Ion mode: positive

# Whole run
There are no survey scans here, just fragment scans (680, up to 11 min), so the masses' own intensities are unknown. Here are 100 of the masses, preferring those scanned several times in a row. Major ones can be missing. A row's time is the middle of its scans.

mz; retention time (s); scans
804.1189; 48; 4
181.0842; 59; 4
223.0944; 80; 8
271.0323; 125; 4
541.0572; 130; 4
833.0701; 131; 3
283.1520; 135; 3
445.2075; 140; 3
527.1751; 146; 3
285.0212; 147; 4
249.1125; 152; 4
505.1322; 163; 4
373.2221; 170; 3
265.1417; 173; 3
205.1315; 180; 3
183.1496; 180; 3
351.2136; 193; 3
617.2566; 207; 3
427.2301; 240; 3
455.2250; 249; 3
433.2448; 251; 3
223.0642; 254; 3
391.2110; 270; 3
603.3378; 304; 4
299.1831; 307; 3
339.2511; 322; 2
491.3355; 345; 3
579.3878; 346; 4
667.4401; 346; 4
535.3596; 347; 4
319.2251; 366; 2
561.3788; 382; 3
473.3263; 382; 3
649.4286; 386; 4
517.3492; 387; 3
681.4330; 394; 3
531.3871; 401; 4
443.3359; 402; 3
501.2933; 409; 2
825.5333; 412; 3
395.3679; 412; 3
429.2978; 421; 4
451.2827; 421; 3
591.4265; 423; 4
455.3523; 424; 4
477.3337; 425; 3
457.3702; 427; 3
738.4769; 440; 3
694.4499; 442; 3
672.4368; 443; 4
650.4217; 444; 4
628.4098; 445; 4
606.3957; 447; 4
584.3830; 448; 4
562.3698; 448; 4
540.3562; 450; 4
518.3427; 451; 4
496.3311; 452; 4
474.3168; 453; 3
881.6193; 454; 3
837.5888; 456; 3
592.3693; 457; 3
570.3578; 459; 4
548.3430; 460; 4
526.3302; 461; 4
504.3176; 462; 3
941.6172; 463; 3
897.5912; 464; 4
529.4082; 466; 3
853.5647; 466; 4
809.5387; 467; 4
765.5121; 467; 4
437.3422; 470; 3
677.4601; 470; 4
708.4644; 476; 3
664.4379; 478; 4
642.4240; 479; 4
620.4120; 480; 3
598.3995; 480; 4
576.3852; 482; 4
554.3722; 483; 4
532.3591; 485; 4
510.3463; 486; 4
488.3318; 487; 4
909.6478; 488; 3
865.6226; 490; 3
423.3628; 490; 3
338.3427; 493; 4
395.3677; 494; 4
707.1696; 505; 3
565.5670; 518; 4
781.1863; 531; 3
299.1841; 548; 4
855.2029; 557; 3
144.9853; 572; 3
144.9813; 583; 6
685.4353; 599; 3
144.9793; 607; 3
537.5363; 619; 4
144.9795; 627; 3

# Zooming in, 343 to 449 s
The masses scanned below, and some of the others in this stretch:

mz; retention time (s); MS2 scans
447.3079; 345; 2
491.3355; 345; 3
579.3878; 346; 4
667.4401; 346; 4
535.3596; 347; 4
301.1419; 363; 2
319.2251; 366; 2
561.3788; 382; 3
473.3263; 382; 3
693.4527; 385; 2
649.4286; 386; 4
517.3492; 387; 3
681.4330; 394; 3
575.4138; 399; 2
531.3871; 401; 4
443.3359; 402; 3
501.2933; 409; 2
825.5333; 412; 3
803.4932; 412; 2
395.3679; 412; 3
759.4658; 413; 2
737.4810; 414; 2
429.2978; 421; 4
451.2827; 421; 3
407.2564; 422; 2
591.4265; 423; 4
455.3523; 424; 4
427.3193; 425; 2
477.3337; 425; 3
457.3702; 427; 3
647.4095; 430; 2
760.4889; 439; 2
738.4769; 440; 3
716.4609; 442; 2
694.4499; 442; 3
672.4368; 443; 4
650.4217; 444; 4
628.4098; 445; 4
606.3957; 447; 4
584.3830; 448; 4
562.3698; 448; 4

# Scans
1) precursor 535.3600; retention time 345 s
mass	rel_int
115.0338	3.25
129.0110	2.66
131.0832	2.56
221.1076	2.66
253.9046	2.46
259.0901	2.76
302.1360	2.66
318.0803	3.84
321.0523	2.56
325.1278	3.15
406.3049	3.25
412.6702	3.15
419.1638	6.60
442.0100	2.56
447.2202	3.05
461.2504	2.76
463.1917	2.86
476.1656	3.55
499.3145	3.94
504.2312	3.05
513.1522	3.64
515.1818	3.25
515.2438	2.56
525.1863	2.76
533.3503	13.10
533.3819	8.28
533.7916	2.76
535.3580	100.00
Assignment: Unassigned.

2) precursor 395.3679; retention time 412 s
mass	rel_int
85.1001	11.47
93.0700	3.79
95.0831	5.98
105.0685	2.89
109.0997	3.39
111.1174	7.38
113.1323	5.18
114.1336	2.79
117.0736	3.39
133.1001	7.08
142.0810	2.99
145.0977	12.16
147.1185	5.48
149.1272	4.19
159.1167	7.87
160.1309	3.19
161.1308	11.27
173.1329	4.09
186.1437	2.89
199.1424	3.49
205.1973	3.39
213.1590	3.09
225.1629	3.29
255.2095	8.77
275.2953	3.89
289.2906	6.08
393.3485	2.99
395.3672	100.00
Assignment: Ion formula probably C29H47+.

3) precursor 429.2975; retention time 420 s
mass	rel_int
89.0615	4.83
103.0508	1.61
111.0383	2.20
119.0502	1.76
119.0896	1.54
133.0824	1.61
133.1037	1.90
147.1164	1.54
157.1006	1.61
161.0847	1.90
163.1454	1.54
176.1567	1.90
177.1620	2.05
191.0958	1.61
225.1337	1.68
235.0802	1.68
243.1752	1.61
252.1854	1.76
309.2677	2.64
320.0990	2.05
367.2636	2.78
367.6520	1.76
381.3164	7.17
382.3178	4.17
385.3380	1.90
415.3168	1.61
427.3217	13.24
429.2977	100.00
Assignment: Small ions: 157.1006 C12H13+, 147.1164 C11H15+.

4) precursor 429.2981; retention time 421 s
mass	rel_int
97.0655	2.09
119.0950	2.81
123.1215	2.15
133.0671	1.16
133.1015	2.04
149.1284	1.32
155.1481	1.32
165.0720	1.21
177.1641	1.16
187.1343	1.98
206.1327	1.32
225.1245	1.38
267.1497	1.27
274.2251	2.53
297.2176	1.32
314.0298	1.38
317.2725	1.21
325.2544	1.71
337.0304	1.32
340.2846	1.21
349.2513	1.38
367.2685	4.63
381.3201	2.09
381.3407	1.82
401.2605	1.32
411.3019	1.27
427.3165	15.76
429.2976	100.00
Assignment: Small ions: 149.1284 C6H17N2O2+, 133.1015 C10H13+.

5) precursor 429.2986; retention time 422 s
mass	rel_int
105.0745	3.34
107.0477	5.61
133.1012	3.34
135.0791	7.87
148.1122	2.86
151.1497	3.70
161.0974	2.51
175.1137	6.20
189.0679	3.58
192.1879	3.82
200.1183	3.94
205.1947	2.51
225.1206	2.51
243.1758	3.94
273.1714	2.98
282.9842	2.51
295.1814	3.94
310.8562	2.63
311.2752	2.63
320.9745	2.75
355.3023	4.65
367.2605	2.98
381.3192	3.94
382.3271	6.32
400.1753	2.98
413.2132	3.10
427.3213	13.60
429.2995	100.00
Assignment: Small ions: 148.1122 C10H14N+, 133.1012 C10H13+.

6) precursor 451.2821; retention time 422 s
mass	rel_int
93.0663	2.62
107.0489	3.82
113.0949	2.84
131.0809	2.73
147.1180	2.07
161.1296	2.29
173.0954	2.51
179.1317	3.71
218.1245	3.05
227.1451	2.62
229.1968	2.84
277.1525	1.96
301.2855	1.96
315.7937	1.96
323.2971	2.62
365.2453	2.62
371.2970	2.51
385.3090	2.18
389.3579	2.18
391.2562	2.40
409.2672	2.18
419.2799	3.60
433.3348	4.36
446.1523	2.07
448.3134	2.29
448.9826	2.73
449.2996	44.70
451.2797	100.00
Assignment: Small ions: 131.0809 C5H11N2O2+, 107.0489 C7H7O+.

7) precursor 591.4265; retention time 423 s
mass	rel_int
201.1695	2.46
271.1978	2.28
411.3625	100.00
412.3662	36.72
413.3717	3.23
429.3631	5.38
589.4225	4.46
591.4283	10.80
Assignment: Ion formula probably C35H59O7+. This scan alone may not settle the call.
Fragment ions:
- 411.3625 C29H47O+ (C6H12O6 lost)
- 591.4283 C35H59O7+ (precursor)
Candidates for C35H58O7 [M+H]+, with the chance of each:
- CCC(CCC(C)C1CCC2C3C(=O)C=C4CC(OC5OC(CO)C(O)C(O)C5O)CCC4(C)C3CCC12C)C(C)C, p=0.18
- something else, p=0.82

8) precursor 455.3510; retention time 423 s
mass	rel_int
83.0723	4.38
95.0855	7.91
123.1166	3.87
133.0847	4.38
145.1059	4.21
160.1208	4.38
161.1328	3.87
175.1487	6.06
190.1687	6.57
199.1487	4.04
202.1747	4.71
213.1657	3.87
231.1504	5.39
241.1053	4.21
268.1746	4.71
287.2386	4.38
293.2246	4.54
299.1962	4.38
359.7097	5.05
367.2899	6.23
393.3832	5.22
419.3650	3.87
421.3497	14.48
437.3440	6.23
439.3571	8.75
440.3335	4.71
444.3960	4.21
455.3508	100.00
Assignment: Ion formula probably C30H47O3+.

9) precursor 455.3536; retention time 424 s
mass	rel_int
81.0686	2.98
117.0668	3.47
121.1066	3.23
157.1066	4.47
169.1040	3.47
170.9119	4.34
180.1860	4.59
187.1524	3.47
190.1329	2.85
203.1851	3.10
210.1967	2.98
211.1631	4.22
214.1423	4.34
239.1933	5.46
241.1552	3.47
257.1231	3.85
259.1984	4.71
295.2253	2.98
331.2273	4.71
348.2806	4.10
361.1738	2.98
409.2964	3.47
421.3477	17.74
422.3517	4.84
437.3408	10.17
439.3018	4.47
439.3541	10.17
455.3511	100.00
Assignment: The ion is C30H47O3+. This scan alone may not settle the call.

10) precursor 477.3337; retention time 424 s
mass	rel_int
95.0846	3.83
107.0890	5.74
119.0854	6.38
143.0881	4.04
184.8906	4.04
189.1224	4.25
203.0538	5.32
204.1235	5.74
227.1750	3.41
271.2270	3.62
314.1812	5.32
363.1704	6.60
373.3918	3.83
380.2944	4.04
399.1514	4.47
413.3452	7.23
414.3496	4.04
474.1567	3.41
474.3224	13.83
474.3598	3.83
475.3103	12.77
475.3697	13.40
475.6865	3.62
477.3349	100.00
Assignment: Ion formula probably C30H46NaO3+. This scan alone may not settle the call.

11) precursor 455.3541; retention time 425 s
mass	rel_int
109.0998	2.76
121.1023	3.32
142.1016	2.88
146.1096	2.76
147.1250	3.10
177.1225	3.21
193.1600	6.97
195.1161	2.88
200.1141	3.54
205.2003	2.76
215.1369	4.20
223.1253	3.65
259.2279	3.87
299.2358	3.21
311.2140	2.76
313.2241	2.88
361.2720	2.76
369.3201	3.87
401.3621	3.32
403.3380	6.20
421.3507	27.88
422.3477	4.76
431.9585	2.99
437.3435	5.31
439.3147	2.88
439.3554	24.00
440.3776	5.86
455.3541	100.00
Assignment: Precursor loses H2O to 437.3435.

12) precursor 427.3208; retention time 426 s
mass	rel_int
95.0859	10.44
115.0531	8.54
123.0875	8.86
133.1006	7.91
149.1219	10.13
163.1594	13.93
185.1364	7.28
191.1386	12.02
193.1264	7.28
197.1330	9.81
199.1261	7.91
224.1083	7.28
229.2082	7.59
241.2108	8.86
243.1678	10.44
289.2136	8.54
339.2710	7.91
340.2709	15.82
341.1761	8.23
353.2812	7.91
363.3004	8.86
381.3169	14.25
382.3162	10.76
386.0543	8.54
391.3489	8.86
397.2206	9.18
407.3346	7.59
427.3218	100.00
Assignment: Ion formula probably C28H43O3+.

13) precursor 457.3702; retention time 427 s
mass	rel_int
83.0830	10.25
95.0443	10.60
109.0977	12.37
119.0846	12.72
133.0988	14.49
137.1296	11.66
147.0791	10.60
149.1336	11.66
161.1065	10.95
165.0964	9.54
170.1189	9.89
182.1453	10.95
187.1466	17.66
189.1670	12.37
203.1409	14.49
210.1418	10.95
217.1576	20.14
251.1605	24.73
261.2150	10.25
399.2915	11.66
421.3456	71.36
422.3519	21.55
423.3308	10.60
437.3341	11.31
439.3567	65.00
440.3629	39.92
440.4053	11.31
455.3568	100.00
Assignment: Small ions: 161.1065 C10H13N2+, 119.0846 C9H11+.

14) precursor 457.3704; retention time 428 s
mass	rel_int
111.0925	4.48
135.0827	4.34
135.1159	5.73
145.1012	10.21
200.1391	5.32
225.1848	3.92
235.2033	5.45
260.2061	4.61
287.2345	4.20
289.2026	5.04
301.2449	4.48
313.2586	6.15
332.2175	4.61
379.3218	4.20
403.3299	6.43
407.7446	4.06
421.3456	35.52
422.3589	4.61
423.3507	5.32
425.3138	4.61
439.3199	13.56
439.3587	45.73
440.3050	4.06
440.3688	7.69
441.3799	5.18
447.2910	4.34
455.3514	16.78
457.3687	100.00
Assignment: Precursor loses H2O to 439.3587. Small ions: 145.1012 C11H13+, 135.1159 C10H15+.

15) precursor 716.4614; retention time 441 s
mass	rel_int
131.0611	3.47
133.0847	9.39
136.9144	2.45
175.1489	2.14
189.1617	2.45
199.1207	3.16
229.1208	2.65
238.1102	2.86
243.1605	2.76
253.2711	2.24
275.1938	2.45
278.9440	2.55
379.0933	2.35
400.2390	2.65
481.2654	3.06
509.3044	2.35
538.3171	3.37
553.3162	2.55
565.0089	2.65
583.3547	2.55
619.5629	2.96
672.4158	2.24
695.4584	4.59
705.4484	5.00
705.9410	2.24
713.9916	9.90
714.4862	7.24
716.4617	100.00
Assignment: Ion formula probably C34H70NO12S+. This scan alone may not settle the call.

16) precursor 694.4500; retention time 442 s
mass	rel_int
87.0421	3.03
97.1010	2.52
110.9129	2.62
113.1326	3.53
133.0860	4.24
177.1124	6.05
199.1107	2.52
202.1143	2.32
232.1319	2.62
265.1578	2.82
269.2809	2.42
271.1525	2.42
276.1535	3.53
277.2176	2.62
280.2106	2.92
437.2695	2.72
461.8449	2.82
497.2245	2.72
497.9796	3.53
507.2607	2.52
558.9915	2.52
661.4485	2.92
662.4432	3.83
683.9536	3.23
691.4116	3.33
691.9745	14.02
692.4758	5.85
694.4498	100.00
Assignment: Small ions: 133.0860 C6H13O3+, 113.1326 C8H17+, 97.1010 C7H13+. Possible markers: 133.0860 (polyethylene glycol unit).

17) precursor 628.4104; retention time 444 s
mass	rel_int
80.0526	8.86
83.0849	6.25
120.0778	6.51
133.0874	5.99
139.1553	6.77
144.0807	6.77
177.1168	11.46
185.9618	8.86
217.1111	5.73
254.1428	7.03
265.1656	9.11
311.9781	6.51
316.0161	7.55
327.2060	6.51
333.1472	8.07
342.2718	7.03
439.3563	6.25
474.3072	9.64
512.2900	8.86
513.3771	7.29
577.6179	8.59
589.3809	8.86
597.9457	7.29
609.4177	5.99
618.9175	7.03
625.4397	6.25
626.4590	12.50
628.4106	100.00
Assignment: Ion formula probably C30H62NO10S+. This scan alone may not settle the call.

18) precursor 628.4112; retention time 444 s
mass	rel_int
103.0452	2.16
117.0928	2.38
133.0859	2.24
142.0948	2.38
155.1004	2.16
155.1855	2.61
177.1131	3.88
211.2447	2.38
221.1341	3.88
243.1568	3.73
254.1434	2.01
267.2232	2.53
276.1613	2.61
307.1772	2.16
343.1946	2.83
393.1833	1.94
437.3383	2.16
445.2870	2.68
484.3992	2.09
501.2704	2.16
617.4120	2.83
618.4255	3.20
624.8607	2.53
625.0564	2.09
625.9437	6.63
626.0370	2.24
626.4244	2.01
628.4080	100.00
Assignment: Ion formula probably C30H62NO10S+. This scan alone may not settle the call.

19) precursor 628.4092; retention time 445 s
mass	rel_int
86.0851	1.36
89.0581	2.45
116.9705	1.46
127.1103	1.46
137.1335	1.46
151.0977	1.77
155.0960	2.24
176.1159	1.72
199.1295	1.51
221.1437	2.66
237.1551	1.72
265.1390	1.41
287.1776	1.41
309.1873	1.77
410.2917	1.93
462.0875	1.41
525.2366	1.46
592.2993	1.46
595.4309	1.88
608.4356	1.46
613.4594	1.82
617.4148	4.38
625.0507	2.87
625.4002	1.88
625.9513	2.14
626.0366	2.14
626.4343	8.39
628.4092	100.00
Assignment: Ion formula probably C30H62NO10S+. This scan alone may not settle the call.

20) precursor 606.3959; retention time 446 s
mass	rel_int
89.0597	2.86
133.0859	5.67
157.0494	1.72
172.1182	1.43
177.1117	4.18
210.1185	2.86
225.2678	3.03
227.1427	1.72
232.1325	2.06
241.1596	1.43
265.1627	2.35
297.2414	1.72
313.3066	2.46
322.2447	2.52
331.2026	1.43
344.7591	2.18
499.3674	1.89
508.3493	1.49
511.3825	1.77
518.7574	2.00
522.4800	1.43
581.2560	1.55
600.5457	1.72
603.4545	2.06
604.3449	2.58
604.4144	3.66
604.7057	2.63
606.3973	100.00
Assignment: Small ions: 172.1182 C6H14N5O+, 157.0494 C7H9O4+, 133.0859 C6H13O3+, 89.0597 C4H9O2+. Possible markers: 133.0859 (polyethylene glycol unit), 89.0597 (polyethylene glycol unit).

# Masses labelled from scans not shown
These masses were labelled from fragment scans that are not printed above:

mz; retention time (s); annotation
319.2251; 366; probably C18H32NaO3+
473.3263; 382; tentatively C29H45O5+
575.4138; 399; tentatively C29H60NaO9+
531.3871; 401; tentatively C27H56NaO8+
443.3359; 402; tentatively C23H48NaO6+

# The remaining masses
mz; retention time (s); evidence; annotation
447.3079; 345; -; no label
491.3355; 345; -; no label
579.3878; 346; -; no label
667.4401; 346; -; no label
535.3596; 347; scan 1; no label
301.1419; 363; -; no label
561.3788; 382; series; likely a PEG-type polymer or detergent, in a series with steps of C2H4O
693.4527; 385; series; likely a PEG-type polymer or detergent, in a series with steps of C2H4O
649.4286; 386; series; likely a PEG-type polymer or detergent, in a series with steps of C2H4O
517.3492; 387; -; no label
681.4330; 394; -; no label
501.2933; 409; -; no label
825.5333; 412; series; likely a PEG-type polymer or detergent, in a series with steps of C2H4O
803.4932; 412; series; likely a PEG-type polymer or detergent, in a series with steps of C2H4O
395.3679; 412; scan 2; tentatively C29H47+
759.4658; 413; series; likely a PEG-type polymer or detergent, in a series with steps of C2H4O
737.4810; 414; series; likely a PEG-type polymer or detergent, in a series with steps of C2H4O
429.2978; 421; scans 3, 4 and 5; no label
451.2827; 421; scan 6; no label
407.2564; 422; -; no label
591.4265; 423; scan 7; tentatively C35H59O7+
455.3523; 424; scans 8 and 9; tentatively C30H47O3+
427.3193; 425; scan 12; tentatively C28H43O3+
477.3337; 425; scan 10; tentatively C30H46NaO3+
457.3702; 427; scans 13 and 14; no label
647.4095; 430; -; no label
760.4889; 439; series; likely a PEG-type polymer or detergent, in a series with steps of C2H4O
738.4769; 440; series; likely a PEG-type polymer or detergent, in a series with steps of C2H4O
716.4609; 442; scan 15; tentatively C34H70NO12S+, in a PEG-type series, so probably a contaminant
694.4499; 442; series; likely a PEG-type polymer or detergent, in a series with steps of C2H4O
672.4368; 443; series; likely a PEG-type polymer or detergent, in a series with steps of C2H4O
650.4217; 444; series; likely a PEG-type polymer or detergent, in a series with steps of C2H4O
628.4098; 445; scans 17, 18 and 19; tentatively C30H62NO10S+, in a PEG-type series, so probably a contaminant
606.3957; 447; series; likely a PEG-type polymer or detergent, in a series with steps of C2H4O
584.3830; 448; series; likely a PEG-type polymer or detergent, in a series with steps of C2H4O
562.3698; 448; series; likely a PEG-type polymer or detergent, in a series with steps of C2H4O